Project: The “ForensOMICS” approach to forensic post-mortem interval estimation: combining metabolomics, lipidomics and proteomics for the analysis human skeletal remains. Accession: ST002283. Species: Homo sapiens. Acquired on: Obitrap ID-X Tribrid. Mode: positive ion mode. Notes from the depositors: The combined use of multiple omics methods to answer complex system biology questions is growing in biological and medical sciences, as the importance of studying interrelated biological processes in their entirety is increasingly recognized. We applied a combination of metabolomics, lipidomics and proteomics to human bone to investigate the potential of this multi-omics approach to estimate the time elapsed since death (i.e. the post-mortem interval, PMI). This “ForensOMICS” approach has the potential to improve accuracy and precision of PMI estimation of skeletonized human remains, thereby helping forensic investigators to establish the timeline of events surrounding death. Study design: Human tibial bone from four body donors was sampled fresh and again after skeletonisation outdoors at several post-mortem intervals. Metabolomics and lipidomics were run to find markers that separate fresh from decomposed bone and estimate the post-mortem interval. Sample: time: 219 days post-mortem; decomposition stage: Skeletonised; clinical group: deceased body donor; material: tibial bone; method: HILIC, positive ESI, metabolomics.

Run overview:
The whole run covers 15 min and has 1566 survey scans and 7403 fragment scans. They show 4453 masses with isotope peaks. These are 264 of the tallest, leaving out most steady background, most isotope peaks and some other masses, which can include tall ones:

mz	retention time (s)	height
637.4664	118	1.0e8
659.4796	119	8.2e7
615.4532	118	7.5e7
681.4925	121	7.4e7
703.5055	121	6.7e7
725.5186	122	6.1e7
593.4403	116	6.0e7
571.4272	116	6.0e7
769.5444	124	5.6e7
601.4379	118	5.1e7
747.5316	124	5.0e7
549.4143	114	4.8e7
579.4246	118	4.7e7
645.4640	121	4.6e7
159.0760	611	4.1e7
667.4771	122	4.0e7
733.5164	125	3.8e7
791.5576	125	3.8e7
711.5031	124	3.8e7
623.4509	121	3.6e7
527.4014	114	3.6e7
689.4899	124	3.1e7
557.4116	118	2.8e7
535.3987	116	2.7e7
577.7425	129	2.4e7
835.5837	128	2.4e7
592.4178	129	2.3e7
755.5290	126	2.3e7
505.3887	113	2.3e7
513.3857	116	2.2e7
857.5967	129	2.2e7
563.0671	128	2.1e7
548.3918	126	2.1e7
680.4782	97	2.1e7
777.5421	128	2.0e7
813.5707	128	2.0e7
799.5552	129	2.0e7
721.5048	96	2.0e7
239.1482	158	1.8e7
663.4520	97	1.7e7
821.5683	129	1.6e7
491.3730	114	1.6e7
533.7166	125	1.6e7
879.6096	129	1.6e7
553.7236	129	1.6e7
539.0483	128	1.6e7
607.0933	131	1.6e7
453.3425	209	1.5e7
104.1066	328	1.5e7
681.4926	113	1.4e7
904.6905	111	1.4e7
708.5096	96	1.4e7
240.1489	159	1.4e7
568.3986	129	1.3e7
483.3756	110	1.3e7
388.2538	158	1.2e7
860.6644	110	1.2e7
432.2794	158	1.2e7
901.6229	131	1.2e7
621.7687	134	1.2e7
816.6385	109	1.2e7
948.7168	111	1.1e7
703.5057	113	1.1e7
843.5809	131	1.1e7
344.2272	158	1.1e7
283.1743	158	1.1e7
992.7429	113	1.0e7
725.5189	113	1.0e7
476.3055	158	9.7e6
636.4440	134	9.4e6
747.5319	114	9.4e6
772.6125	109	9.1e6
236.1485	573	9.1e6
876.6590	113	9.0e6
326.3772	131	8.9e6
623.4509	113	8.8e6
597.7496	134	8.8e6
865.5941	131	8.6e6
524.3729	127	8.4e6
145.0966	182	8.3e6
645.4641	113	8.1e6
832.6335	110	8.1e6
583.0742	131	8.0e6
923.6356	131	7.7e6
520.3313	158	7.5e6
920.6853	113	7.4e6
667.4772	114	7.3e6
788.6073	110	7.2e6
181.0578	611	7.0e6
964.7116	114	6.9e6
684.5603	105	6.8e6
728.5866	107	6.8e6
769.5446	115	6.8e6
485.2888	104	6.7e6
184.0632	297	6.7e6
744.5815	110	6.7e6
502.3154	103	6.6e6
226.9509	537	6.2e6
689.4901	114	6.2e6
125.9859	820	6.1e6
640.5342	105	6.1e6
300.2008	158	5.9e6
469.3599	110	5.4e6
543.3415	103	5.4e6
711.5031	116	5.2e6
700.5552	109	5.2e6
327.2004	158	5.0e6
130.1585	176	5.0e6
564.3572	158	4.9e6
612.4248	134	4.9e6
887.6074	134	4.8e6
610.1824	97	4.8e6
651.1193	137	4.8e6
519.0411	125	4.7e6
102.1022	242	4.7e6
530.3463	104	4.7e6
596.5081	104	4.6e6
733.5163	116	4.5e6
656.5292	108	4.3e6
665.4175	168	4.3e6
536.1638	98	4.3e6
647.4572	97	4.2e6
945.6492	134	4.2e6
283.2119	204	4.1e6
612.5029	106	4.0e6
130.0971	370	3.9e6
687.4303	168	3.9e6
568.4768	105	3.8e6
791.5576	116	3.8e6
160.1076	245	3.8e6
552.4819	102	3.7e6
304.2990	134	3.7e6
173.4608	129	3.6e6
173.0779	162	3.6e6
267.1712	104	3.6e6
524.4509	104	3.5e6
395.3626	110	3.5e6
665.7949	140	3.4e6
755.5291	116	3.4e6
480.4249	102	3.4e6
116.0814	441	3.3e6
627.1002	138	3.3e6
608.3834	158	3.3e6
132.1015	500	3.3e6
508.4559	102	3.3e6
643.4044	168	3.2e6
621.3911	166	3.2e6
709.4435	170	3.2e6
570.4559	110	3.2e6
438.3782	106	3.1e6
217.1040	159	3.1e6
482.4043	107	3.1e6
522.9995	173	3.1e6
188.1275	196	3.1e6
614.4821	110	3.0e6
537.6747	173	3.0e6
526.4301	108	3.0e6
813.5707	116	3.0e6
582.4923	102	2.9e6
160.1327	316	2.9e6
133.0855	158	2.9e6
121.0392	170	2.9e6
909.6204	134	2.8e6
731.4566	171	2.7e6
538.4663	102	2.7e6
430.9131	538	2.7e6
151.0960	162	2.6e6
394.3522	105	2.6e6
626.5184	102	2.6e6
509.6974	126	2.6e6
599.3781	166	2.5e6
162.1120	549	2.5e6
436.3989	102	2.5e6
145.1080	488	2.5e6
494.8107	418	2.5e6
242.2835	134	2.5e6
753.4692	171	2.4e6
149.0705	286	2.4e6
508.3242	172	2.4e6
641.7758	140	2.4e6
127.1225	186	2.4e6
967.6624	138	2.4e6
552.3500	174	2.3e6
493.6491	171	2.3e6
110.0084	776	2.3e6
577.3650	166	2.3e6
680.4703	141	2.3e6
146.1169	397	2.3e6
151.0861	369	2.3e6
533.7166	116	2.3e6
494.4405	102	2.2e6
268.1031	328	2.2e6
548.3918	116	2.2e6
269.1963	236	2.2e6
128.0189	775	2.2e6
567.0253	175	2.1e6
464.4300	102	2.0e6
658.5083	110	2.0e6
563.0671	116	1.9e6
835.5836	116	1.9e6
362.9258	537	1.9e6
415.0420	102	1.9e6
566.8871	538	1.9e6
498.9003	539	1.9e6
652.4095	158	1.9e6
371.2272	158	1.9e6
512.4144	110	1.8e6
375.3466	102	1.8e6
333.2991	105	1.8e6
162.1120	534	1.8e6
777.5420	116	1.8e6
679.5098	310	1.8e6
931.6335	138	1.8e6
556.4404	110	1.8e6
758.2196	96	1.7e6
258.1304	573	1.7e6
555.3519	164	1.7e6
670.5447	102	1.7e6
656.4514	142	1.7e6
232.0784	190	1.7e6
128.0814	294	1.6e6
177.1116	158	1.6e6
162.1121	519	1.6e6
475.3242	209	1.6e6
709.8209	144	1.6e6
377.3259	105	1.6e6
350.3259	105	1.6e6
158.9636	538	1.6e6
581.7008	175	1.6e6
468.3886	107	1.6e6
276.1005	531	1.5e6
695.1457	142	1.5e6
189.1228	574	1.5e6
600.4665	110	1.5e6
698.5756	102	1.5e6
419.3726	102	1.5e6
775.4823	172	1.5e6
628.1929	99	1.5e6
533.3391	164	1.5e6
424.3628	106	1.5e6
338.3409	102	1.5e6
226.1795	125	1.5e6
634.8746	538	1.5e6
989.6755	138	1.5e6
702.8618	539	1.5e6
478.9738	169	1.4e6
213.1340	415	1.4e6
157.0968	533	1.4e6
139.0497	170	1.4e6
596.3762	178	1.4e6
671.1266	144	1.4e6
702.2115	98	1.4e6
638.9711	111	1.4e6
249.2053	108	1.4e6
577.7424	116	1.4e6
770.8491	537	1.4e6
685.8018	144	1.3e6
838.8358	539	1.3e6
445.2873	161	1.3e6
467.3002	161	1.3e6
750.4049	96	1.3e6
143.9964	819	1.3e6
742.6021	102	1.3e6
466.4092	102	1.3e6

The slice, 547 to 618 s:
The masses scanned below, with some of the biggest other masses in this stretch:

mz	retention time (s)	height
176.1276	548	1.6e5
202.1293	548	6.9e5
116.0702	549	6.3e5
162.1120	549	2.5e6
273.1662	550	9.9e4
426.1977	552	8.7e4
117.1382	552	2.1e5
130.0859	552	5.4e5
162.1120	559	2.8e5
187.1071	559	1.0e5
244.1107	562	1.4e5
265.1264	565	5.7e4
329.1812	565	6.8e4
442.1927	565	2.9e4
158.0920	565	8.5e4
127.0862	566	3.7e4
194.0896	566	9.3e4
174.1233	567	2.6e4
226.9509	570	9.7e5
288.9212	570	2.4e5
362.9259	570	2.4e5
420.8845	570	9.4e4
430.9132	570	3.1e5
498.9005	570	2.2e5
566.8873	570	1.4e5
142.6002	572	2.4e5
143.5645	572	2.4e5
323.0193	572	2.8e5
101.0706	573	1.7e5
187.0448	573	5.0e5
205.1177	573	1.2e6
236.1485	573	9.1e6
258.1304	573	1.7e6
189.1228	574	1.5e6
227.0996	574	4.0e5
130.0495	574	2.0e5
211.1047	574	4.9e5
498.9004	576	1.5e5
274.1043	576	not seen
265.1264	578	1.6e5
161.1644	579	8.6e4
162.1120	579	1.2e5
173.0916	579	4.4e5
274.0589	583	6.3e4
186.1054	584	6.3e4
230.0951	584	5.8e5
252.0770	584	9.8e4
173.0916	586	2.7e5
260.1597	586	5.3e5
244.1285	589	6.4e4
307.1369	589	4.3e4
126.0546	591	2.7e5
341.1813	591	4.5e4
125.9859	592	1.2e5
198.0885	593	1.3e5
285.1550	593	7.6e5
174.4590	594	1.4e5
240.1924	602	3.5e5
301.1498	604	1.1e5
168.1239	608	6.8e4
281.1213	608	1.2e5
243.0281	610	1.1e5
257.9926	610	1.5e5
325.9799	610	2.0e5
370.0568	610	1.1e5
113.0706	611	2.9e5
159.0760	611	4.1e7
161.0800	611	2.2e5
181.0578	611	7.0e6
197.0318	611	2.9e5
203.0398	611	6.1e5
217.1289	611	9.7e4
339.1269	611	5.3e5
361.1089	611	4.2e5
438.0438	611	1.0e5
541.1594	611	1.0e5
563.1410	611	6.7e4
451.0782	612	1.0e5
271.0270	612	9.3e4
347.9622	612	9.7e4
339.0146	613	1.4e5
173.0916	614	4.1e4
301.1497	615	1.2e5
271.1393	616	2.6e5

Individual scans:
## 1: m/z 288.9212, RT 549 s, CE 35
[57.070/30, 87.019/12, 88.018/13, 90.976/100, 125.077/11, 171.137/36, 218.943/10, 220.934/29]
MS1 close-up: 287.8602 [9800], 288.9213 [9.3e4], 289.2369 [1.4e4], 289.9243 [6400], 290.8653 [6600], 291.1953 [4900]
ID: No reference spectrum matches. Formula: undetermined.

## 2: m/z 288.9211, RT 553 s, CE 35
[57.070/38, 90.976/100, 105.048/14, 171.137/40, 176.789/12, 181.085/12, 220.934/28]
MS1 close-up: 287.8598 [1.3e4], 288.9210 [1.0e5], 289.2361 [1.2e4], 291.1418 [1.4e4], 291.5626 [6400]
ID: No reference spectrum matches. Formula: undetermined.

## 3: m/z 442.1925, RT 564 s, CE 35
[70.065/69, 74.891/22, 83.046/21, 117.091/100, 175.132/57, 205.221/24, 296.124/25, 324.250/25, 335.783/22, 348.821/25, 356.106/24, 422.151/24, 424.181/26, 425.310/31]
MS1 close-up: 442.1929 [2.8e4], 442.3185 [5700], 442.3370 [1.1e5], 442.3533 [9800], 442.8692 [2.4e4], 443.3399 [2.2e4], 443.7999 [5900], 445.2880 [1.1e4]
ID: Ion C18H28N5O8+, likely [M+H]+ of C18H27N5O8; structure open. This scan alone may not settle the call. The spectrum may be mixed.
Peak assignments:
- 70.065 C4H8N+
- 117.091 C6H13O2+
- 175.132 C9H19O3+
- 296.124 C15H20O6+•
- 356.106 C14H18N3O8+ (loss of C4H10N2)
- 424.181 C18H26N5O7+ (loss of H2O)

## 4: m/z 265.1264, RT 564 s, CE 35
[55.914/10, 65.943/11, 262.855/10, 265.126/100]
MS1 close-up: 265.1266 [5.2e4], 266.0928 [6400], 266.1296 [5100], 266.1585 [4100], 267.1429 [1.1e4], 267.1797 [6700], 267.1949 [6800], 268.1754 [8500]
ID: Composition C10H18N4NaO3+; not identified further. This ion alone may not settle the call.

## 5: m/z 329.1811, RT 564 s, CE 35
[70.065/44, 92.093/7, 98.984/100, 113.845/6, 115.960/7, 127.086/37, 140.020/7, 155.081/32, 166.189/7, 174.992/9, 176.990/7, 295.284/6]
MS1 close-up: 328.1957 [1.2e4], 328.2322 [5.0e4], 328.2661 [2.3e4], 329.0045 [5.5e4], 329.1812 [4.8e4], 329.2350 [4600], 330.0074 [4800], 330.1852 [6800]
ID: Ion C14H25N4O5+, likely [M+H]+ of C14H24N4O5; structure open. Class: Polypeptides. This scan alone may not settle the call. The spectrum may be mixed.
Ranked candidates for C14H24N4O5 [M+H]+:
- CC(C)C(NC(=O)C1CCCN1C(=O)CN)C(=O)NCC(=O)O (in silico), p=0.18
- none of these, p=0.82
Peak assignments:
- 70.065 C4H8N+
- 127.086 C6H11N2O+
- 155.081 C7H11N2O2+ (loss of C7H14N2O3)

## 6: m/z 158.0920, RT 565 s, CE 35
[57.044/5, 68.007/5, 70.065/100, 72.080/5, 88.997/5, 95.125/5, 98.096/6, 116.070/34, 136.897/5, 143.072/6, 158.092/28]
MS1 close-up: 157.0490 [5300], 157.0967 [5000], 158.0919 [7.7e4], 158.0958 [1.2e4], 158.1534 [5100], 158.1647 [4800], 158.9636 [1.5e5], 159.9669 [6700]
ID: Ion C6H12N3O2+, likely [M+H]+ of C6H11N3O2; structure open.
Peak assignments:
- 57.044 C2H5N2+ (loss of C4H7NO2)
- 70.065 C4H8N+ (loss of C2H4N2O2)
- 72.080 C4H10N+ (loss of C2H2N2O2)
- 116.070 C5H10NO2+ (loss of CH2N2)
- 158.092 C6H12N3O2+ (precursor)

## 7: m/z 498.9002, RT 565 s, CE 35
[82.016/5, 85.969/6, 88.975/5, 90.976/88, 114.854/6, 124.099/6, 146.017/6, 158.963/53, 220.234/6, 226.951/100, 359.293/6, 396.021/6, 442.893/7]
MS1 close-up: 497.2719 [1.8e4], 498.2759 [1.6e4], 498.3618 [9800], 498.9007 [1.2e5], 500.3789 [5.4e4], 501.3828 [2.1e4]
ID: Likely salt cluster ion.

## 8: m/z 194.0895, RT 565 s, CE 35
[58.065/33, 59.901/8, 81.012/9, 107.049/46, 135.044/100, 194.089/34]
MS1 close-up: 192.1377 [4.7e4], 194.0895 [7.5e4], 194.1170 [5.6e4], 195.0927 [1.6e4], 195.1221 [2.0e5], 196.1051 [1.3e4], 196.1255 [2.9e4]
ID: Tentative composition C7H13N3NaO2+.

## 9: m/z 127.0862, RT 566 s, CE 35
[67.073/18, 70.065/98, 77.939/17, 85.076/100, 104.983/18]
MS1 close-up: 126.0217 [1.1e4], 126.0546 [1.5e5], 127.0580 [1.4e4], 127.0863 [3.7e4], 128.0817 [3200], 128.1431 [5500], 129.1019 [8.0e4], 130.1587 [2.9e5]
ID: Ion C6H11N2O+, likely [M+H]+ of C6H10N2O; structure open.
Peak assignments:
- 70.065 C4H8N+ (loss of C2H3NO)
- 85.076 C4H9N2+ (loss of C2H2O)

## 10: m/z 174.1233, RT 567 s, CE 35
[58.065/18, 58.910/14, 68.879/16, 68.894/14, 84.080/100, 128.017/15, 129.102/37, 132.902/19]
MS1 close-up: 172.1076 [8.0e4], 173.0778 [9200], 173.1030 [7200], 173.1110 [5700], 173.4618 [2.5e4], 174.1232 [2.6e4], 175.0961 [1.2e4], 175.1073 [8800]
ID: Ion C7H16N3O2+, likely [M+H]+ of C7H15N3O2; structure open. Class: Carboxylic acids and derivatives.
Ranked candidates for C7H15N3O2 [M+H]+:
- 6-amino-2-formamidohexanamide, NCCCCC(NC=O)C(N)=O, p=0.14
- 2-amino-4-(3-aminopropylimino)butanoic acid, NCCCN=CCC(N)C(=O)O, p=0.04
- none of these, p=0.82
Peak assignments:
- 58.065 C3H8N+ (loss of C4H8N2O2)
- 84.080 C5H10N+ (loss of C2H6N2O2)
- 129.102 C6H13N2O+ (loss of CH3NO)

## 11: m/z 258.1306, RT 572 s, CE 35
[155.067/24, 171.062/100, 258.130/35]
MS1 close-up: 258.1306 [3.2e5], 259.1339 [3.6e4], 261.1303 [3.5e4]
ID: Composition C10H21NNaO5+; not identified further.
Peak assignments:
- 155.067 C6H12NaO3+ (loss of C4H9NO2)
- 171.062 C6H12NaO4+ (loss of C4H9NO)
- 258.130 C10H21NNaO5+ (precursor)

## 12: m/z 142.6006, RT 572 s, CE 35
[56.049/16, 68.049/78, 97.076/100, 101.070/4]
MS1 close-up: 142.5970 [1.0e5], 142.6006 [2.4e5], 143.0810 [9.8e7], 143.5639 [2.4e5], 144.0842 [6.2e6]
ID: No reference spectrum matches. Formula: undetermined. The spectrum may be mixed.

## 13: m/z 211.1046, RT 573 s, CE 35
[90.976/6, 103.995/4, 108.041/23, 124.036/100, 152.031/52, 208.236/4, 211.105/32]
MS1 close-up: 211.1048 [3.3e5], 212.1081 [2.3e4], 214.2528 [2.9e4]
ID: Ion C8H16N2NaO3+, likely [M+Na]+ of C8H16N2O3; structure open. Class: Carboxylic acids and derivatives.
Ranked candidates for C8H16N2O3 [M+Na]+:
- DIBOA tetrahexose, C[N+](C)(C)C(CCC(N)=O)C(=O)[O-], p=0.25
- none of these, p=0.75
Peak assignments:
- 108.041 C4H7NNaO+ (loss of C4H9NO2)
- 124.036 C4H7NNaO2+ (loss of C4H9NO)
- 152.031 C5H7NNaO3+ (loss of C3H9N)
- 211.105 C8H16N2NaO3+ (precursor)

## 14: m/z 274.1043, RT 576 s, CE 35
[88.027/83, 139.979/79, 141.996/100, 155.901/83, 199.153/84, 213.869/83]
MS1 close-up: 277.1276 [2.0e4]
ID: Composition C10H21KNO5+; not identified further. This ion alone may not settle the call. Much of the strong signal is not assigned to this ion.

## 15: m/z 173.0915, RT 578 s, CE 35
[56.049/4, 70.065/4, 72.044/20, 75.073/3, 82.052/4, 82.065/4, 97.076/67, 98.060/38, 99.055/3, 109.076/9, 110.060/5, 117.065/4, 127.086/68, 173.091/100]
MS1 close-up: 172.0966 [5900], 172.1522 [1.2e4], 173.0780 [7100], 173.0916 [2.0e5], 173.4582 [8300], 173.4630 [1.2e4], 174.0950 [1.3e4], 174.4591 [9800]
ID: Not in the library, but it fragments like 5-hydroxyectoine (CC1=NC(C(=O)O)C(O)CN1) offset by +14.0157 = +CH2. So [M+H]+ of C7H12N2O3. Most simply one more CH2 (methylated form or homolog), position undetermined. The scaffold is a hypothesis.
Peak assignments:
- 56.049 C3H6N+ (loss of C4H7NO3)
- 70.065 C4H8N+ (loss of C3H5NO3)
- 72.044 C3H6NO+ (loss of C4H7NO2)
- 97.076 C5H9N2+ (loss of C2H4O3)
- 98.060 C5H8NO+ (loss of C2H5NO2)
- 99.055 C4H7N2O+ (loss of C3H6O2)
- 109.076 C6H9N2+ (loss of CH2O2 + H2O)
- 110.060 C6H8NO+ (loss of CH5NO2)
- 117.065 C4H9N2O2+ (loss of C3H4O)
- 127.086 C6H11N2O+ (loss of CH2O2)
- 173.091 C7H13N2O3+ (precursor)

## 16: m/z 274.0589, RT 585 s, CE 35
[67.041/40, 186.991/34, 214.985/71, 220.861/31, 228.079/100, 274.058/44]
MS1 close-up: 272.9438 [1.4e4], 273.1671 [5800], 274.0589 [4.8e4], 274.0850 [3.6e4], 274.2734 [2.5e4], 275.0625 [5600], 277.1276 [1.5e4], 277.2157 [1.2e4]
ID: Tentative composition C11H10FN3NaO3+. This ion alone may not settle the call. The spectrum may be mixed.

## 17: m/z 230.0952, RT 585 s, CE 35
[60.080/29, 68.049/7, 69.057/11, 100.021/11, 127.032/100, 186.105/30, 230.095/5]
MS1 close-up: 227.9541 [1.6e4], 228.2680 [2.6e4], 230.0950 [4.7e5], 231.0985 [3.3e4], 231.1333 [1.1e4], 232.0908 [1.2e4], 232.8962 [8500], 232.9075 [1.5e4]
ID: [M+H]+ of Ergothioneine (C9H15N3O2S); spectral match. C[N+](C)(C)C(Cc1cnc([S-])[nH]1)C(=O)O. Belongs to Organic acids and derivatives > Carboxylic acids and derivatives.
Peak assignments:
- 60.080 C3H10N+ protonated trimethylamine
- 68.049 C4H6N+ (loss of C5H10N2O2S)
- 100.021 C4H6NS+ (loss of C5H10N2O2)
- 127.032 C5H7N2S+ (loss of C4H9NO2)
- 186.105 C8H16N3S+ (loss of CO2)
- 230.095 C9H16N3O2S+ (precursor)

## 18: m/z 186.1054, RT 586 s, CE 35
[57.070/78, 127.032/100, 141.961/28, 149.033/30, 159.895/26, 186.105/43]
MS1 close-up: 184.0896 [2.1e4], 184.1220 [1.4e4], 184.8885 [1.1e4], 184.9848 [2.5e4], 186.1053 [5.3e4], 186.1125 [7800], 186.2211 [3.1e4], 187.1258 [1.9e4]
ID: Elutes with scan 17, whose fragments include this mass, so it may be a piece broken off in the ion source. Going by this scan only: Tentative composition C8H16N3S+. May be an in-source fragment.
Peak assignments:
- 57.070 C4H9+ (loss of C4H7N3S)
- 127.032 C5H7N2S+ (loss of C3H9N)
- 186.105 C8H16N3S+ (precursor)

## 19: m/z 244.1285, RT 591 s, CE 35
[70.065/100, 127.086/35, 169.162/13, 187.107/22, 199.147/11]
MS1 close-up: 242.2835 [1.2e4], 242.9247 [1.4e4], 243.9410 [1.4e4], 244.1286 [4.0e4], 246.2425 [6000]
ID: Ion C10H18N3O4+, likely [M+H]+ of C10H17N3O4; structure open.
Ranked candidates for C10H17N3O4 [M+H]+:
- Gly-Pro-Ala, CC(NC(=O)C1CCCN1C(=O)CN)C(=O)O, p=0.34
- COC(=O)CNC(=O)C1CCCN1C(=O)CN (in silico), p=0.04
- none of these, p=0.62
Peak assignments:
- 70.065 C4H8N+ (loss of C6H10N2O4)
- 127.086 C6H11N2O+ (loss of C4H7NO3)
- 187.107 C8H15N2O3+ (loss of C2H3NO)

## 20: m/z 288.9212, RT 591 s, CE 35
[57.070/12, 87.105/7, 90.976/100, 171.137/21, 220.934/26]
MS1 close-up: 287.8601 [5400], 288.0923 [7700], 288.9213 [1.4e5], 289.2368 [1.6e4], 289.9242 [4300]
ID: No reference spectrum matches. Formula: undetermined.

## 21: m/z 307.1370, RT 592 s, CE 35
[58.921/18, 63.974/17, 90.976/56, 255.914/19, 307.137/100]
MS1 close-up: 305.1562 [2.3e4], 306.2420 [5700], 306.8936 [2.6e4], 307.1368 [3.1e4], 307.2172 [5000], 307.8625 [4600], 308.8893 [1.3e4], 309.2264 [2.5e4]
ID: Tentative composition C12H20N4NaO4+. This scan alone may not settle the call. Much of the strong signal is not assigned to this ion.

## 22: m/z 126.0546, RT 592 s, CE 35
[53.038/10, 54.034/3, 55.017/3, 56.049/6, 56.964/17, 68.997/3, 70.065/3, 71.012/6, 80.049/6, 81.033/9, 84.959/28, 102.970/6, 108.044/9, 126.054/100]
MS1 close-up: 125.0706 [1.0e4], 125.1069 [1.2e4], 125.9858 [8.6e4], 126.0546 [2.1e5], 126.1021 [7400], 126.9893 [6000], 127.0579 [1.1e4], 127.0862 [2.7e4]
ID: Ion C6H8NO2+, likely [M+H]+ of C6H7NO2; structure open.
Ranked candidates for C6H7NO2 [M+H]+:
- 7-methyl-4H-1,4-oxazepin-5-one, CC1=CC(=O)NC=CO1, p=0.09
- 2-methyl-4H-1,4-oxazepin-5-one, CC1=CNC(=O)C=CO1, p=0.06
- Cc1occc(=O)c1N (in silico), p=0.04
- 2-methyl-1,4-oxazepin-6-ol, CC1=CN=CC(O)=CO1, p=0.03
- Cc1c(N)occc1=O (in silico), p=0.03
- none of these, p=0.75
Peak assignments:
- 53.038 C4H5+ (loss of C2H3NO2)
- 54.034 C3H4N+ (loss of C3H4O2)
- 55.017 C3H3O+ (loss of C3H5NO)
- 56.049 C3H6N+ (loss of C3H2O2)
- 68.997 C3HO2+ (loss of C3H7N)
- 70.065 C4H8N+ (loss of C2O2)
- 71.012 C3H3O2+ (loss of C3H5N)
- 80.049 C5H6N+ (loss of CH2O2)
- 81.033 C5H5O+ (loss of CH3NO)
- 108.044 C6H6NO+ (loss of H2O)
- 126.054 C6H8NO2+ (precursor)

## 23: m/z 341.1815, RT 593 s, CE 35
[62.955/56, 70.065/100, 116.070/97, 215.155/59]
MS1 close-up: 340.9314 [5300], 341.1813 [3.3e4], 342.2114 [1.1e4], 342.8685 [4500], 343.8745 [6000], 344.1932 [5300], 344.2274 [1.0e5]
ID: Ion C15H25N4O5+, likely [M+H]+ of C15H24N4O5; structure open. Class: Polypeptides. This scan alone may not settle the call.
Ranked candidates for C15H24N4O5 [M+H]+:
- CC(NC(=O)C1CCCN1)C(=O)NCC(=O)N1CCCC1C(=O)O (in silico), p=0.21
- none of these, p=0.79
Peak assignments:
- 70.065 C4H8N+
- 116.070 C5H10NO2+

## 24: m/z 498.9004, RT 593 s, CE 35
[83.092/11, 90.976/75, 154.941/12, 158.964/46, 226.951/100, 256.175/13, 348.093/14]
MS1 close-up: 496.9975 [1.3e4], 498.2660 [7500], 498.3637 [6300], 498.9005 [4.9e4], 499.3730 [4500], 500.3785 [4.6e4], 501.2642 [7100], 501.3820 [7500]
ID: Likely salt cluster ion.

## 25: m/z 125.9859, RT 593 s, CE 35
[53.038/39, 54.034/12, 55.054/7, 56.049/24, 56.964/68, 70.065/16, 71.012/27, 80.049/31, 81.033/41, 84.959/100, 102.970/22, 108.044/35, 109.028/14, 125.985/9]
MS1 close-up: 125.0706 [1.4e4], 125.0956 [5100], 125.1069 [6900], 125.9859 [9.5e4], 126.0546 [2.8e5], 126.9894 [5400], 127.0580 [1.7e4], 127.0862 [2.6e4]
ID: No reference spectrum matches. Formula: undetermined. The spectrum may be mixed.

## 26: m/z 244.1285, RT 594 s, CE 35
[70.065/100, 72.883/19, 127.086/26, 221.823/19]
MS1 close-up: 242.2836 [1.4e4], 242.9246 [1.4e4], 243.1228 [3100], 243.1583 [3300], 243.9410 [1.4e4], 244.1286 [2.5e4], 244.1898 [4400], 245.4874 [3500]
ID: Ion C10H18N3O4+, likely [M+H]+ of C10H17N3O4; structure open. Class: Carboxylic acids and derivatives.
Ranked candidates for C10H17N3O4 [M+H]+:
- Gly-Pro-Ala, CC(NC(=O)C1CCCN1C(=O)CN)C(=O)O, p=0.43
- none of these, p=0.57
Peak assignments:
- 70.065 C4H8N+ (loss of C6H10N2O4)
- 127.086 C6H11N2O+ (loss of C4H7NO3)

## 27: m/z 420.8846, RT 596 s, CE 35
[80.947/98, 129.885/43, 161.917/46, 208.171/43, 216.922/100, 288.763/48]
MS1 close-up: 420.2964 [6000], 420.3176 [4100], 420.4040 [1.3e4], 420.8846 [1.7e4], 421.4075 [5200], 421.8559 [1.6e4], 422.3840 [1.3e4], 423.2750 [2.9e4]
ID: Likely inorganic or metal-containing ion. The spectrum may be mixed.

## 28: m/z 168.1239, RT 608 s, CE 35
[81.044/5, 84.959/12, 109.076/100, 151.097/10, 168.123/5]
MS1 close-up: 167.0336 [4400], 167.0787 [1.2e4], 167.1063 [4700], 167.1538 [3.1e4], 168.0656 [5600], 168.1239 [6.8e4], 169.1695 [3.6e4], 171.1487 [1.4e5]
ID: Ion C7H14N5+, likely [M+H]+ of C7H13N5; structure open.
Ranked candidates for C7H13N5 [M+H]+:
- 2-[3-(1H-imidazol-5-yl)propyl]guanidine, NC(N)=NCCCc1cnc[nH]1, p=0.11
- none of these, p=0.89
Peak assignments:
- 81.044 C4H5N2+ (loss of C3H9N3)
- 109.076 C6H9N2+ (loss of CH5N3)
- 151.097 C7H11N4+ (loss of NH3)
- 168.123 C7H14N5+ (precursor)

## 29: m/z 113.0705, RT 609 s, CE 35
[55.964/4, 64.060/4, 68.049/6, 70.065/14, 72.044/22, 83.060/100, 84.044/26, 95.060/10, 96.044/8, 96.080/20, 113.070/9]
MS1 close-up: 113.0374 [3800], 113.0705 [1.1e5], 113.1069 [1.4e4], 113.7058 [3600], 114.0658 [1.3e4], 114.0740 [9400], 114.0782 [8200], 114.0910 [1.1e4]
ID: Composition C5H9N2O+; not identified further. May be an in-source fragment.
Peak assignments:
- 68.049 C4H6N+ (loss of CH3NO)
- 70.065 C4H8N+ (loss of HNCO)
- 72.044 C3H6NO+ (loss of C2H3N)
- 83.060 C4H7N2+ (loss of CH2O)
- 84.044 C4H6NO+ (loss of CH3N)
- 95.060 C5H7N2+ (loss of H2O)
- 96.044 C5H6NO+ (loss of NH3)
- 113.070 C5H9N2O+ (precursor)

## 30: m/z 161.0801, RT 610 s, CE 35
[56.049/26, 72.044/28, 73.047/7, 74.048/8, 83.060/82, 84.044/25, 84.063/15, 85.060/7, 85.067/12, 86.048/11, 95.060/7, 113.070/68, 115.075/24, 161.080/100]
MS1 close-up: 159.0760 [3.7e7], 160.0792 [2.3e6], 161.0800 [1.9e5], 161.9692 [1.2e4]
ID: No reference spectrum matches. Formula: undetermined. Losses from the precursor: CH2O2 to 115.075, C2H5NO2 to 86.048.

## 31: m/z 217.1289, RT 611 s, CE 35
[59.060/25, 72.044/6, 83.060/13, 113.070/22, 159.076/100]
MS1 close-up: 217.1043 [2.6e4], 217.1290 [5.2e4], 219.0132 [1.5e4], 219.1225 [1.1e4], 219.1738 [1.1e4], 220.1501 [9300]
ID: Formula only (level 4): C8H16N4O3, [M+H]+.
Peak assignments:
- 59.060 C2H7N2+ (loss of C6H10N2O3)
- 72.044 C3H6NO+ (loss of C5H11N3O2)
- 83.060 C4H7N2+ (loss of C4H10N2O3)
- 113.070 C5H9N2O+ (loss of C3H8N2O2)
- 159.076 C6H11N2O3+ (loss of C2H6N2)

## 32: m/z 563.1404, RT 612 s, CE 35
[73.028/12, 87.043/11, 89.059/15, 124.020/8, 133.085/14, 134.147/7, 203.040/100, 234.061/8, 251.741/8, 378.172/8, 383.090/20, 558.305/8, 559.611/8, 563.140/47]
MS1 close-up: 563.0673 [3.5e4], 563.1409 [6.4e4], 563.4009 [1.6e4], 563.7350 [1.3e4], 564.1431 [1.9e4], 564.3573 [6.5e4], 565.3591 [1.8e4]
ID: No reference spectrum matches. Formula: undetermined. The spectrum may be mixed.

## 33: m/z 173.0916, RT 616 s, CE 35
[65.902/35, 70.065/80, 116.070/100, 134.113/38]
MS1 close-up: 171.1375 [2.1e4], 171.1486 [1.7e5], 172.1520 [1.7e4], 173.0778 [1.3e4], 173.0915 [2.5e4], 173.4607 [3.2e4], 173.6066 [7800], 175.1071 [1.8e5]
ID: Glycyl-L-proline, NCC(=O)N1CCCC1C(=O)O or a close isomer (C7H12N2O3, [M+H]+). Class: Carboxylic acids and derivatives.
Peak assignments:
- 70.065 C4H8N+ (loss of C3H5NO3)
- 116.070 C5H10NO2+ (loss of C2H3NO)

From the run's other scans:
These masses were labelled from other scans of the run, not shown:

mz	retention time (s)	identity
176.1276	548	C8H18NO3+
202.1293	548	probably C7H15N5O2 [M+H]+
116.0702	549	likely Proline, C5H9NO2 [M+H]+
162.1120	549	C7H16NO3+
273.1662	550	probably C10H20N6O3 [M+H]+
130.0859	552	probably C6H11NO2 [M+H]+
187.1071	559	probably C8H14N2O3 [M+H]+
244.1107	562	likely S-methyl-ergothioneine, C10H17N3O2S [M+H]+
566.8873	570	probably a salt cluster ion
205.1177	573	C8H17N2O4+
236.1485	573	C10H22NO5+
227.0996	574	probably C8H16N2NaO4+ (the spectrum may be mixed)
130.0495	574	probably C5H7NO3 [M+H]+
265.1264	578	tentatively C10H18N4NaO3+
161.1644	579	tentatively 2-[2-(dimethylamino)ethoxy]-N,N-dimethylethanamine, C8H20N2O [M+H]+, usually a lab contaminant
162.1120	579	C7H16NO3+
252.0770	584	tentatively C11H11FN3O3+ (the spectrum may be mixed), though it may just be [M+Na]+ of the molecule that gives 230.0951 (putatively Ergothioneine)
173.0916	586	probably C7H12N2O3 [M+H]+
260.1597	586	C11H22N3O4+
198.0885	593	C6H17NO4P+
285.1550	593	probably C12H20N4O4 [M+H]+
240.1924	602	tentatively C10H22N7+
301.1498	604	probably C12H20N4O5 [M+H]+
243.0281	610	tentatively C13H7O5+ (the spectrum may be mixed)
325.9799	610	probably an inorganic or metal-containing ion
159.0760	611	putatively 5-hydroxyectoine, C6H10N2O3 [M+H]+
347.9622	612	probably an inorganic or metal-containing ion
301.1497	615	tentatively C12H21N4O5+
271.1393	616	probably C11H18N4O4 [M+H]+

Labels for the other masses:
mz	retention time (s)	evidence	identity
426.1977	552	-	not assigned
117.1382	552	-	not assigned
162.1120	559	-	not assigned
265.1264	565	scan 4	probably C10H18N4NaO3+
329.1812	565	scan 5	probably C14H24N4O5 [M+H]+ (the spectrum may be mixed)
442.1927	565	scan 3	probably C18H27N5O8 [M+H]+ (the spectrum may be mixed)
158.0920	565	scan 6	probably C6H11N3O2 [M+H]+
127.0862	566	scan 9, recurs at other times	probably C6H10N2O [M+H]+ (perhaps background, or a peak's tail)
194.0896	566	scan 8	tentatively C7H13N3NaO2+
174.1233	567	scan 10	probably C7H15N3O2 [M+H]+
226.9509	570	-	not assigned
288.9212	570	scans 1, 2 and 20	not assigned
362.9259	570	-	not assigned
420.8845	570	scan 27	probably an inorganic or metal-containing ion
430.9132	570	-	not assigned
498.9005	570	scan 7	probably a salt cluster ion
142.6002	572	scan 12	not assigned
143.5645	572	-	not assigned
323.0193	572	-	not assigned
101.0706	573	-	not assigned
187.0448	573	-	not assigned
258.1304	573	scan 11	C10H21NNaO5+
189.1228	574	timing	probably [M+H]+ of the molecule that gives 211.1047 (C8H16N2O3)
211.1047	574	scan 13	probably C8H16N2O3 [M+Na]+
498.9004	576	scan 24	probably a salt cluster ion
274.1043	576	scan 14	probably C10H21KNO5+ (the spectrum may be mixed) (not in the survey scan, so doubtful)
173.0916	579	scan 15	probably C7H12N2O3 [M+H]+
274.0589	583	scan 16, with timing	tentatively C11H10FN3NaO3+ (the spectrum may be mixed), though it may just be [M+2Na-H]+ of the molecule that gives 230.0951 (putatively Ergothioneine)
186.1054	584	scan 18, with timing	C8H16N3S+, probably an in-source fragment of the molecule that gives 230.0951 (putatively Ergothioneine)
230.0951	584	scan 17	putatively Ergothioneine, C9H15N3O2S [M+H]+
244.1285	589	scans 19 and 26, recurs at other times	probably C10H17N3O4 [M+H]+ (perhaps background, or a peak's tail)
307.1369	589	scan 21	tentatively C12H20N4NaO4+ (the spectrum may be mixed)
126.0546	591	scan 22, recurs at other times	probably C6H7NO2 [M+H]+ (perhaps background, or a peak's tail)
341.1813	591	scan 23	probably C15H24N4O5 [M+H]+
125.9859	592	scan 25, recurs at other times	not assigned (perhaps background, or a peak's tail)
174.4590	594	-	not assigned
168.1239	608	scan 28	probably C7H13N5 [M+H]+
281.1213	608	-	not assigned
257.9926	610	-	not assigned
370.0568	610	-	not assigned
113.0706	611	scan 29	C5H9N2O+
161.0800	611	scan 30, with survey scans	probably an isotope peak of 159.0760
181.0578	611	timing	probably [M+Na]+ of the molecule that gives 159.0760 (putatively 5-hydroxyectoine)
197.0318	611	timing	probably [M+K]+ of the molecule that gives 159.0760 (putatively 5-hydroxyectoine)
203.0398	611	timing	probably [M+2Na-H]+ of the molecule that gives 159.0760 (putatively 5-hydroxyectoine)
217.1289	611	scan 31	probably C8H16N4O3 [M+H]+
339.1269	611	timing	probably [2M+Na]+ of the molecule that gives 159.0760 (putatively 5-hydroxyectoine)
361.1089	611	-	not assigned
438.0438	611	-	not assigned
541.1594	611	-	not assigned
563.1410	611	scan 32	not assigned
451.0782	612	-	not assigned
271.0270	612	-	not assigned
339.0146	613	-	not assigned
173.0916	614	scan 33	Glycyl-L-proline or an isomer, C7H12N2O3 [M+H]+

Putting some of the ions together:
- At 574 s, 2 masses probably come from one molecule, C8H16N2O3: 211.1047 [M+Na]+ and 189.1228 [M+H]+.
- At 584 s, 2 masses probably come from one molecule, putatively Ergothioneine (C9H15N3O2S): 230.0951 [M+H]+ and 186.1054 fragment.
- At 611 s, 5 masses probably come from one molecule, putatively 5-hydroxyectoine (C6H10N2O3): 159.0760 [M+H]+, 181.0578 [M+Na]+, 197.0318 [M+K]+, 203.0398 [M+2Na-H]+ and 339.1269 [2M+Na]+.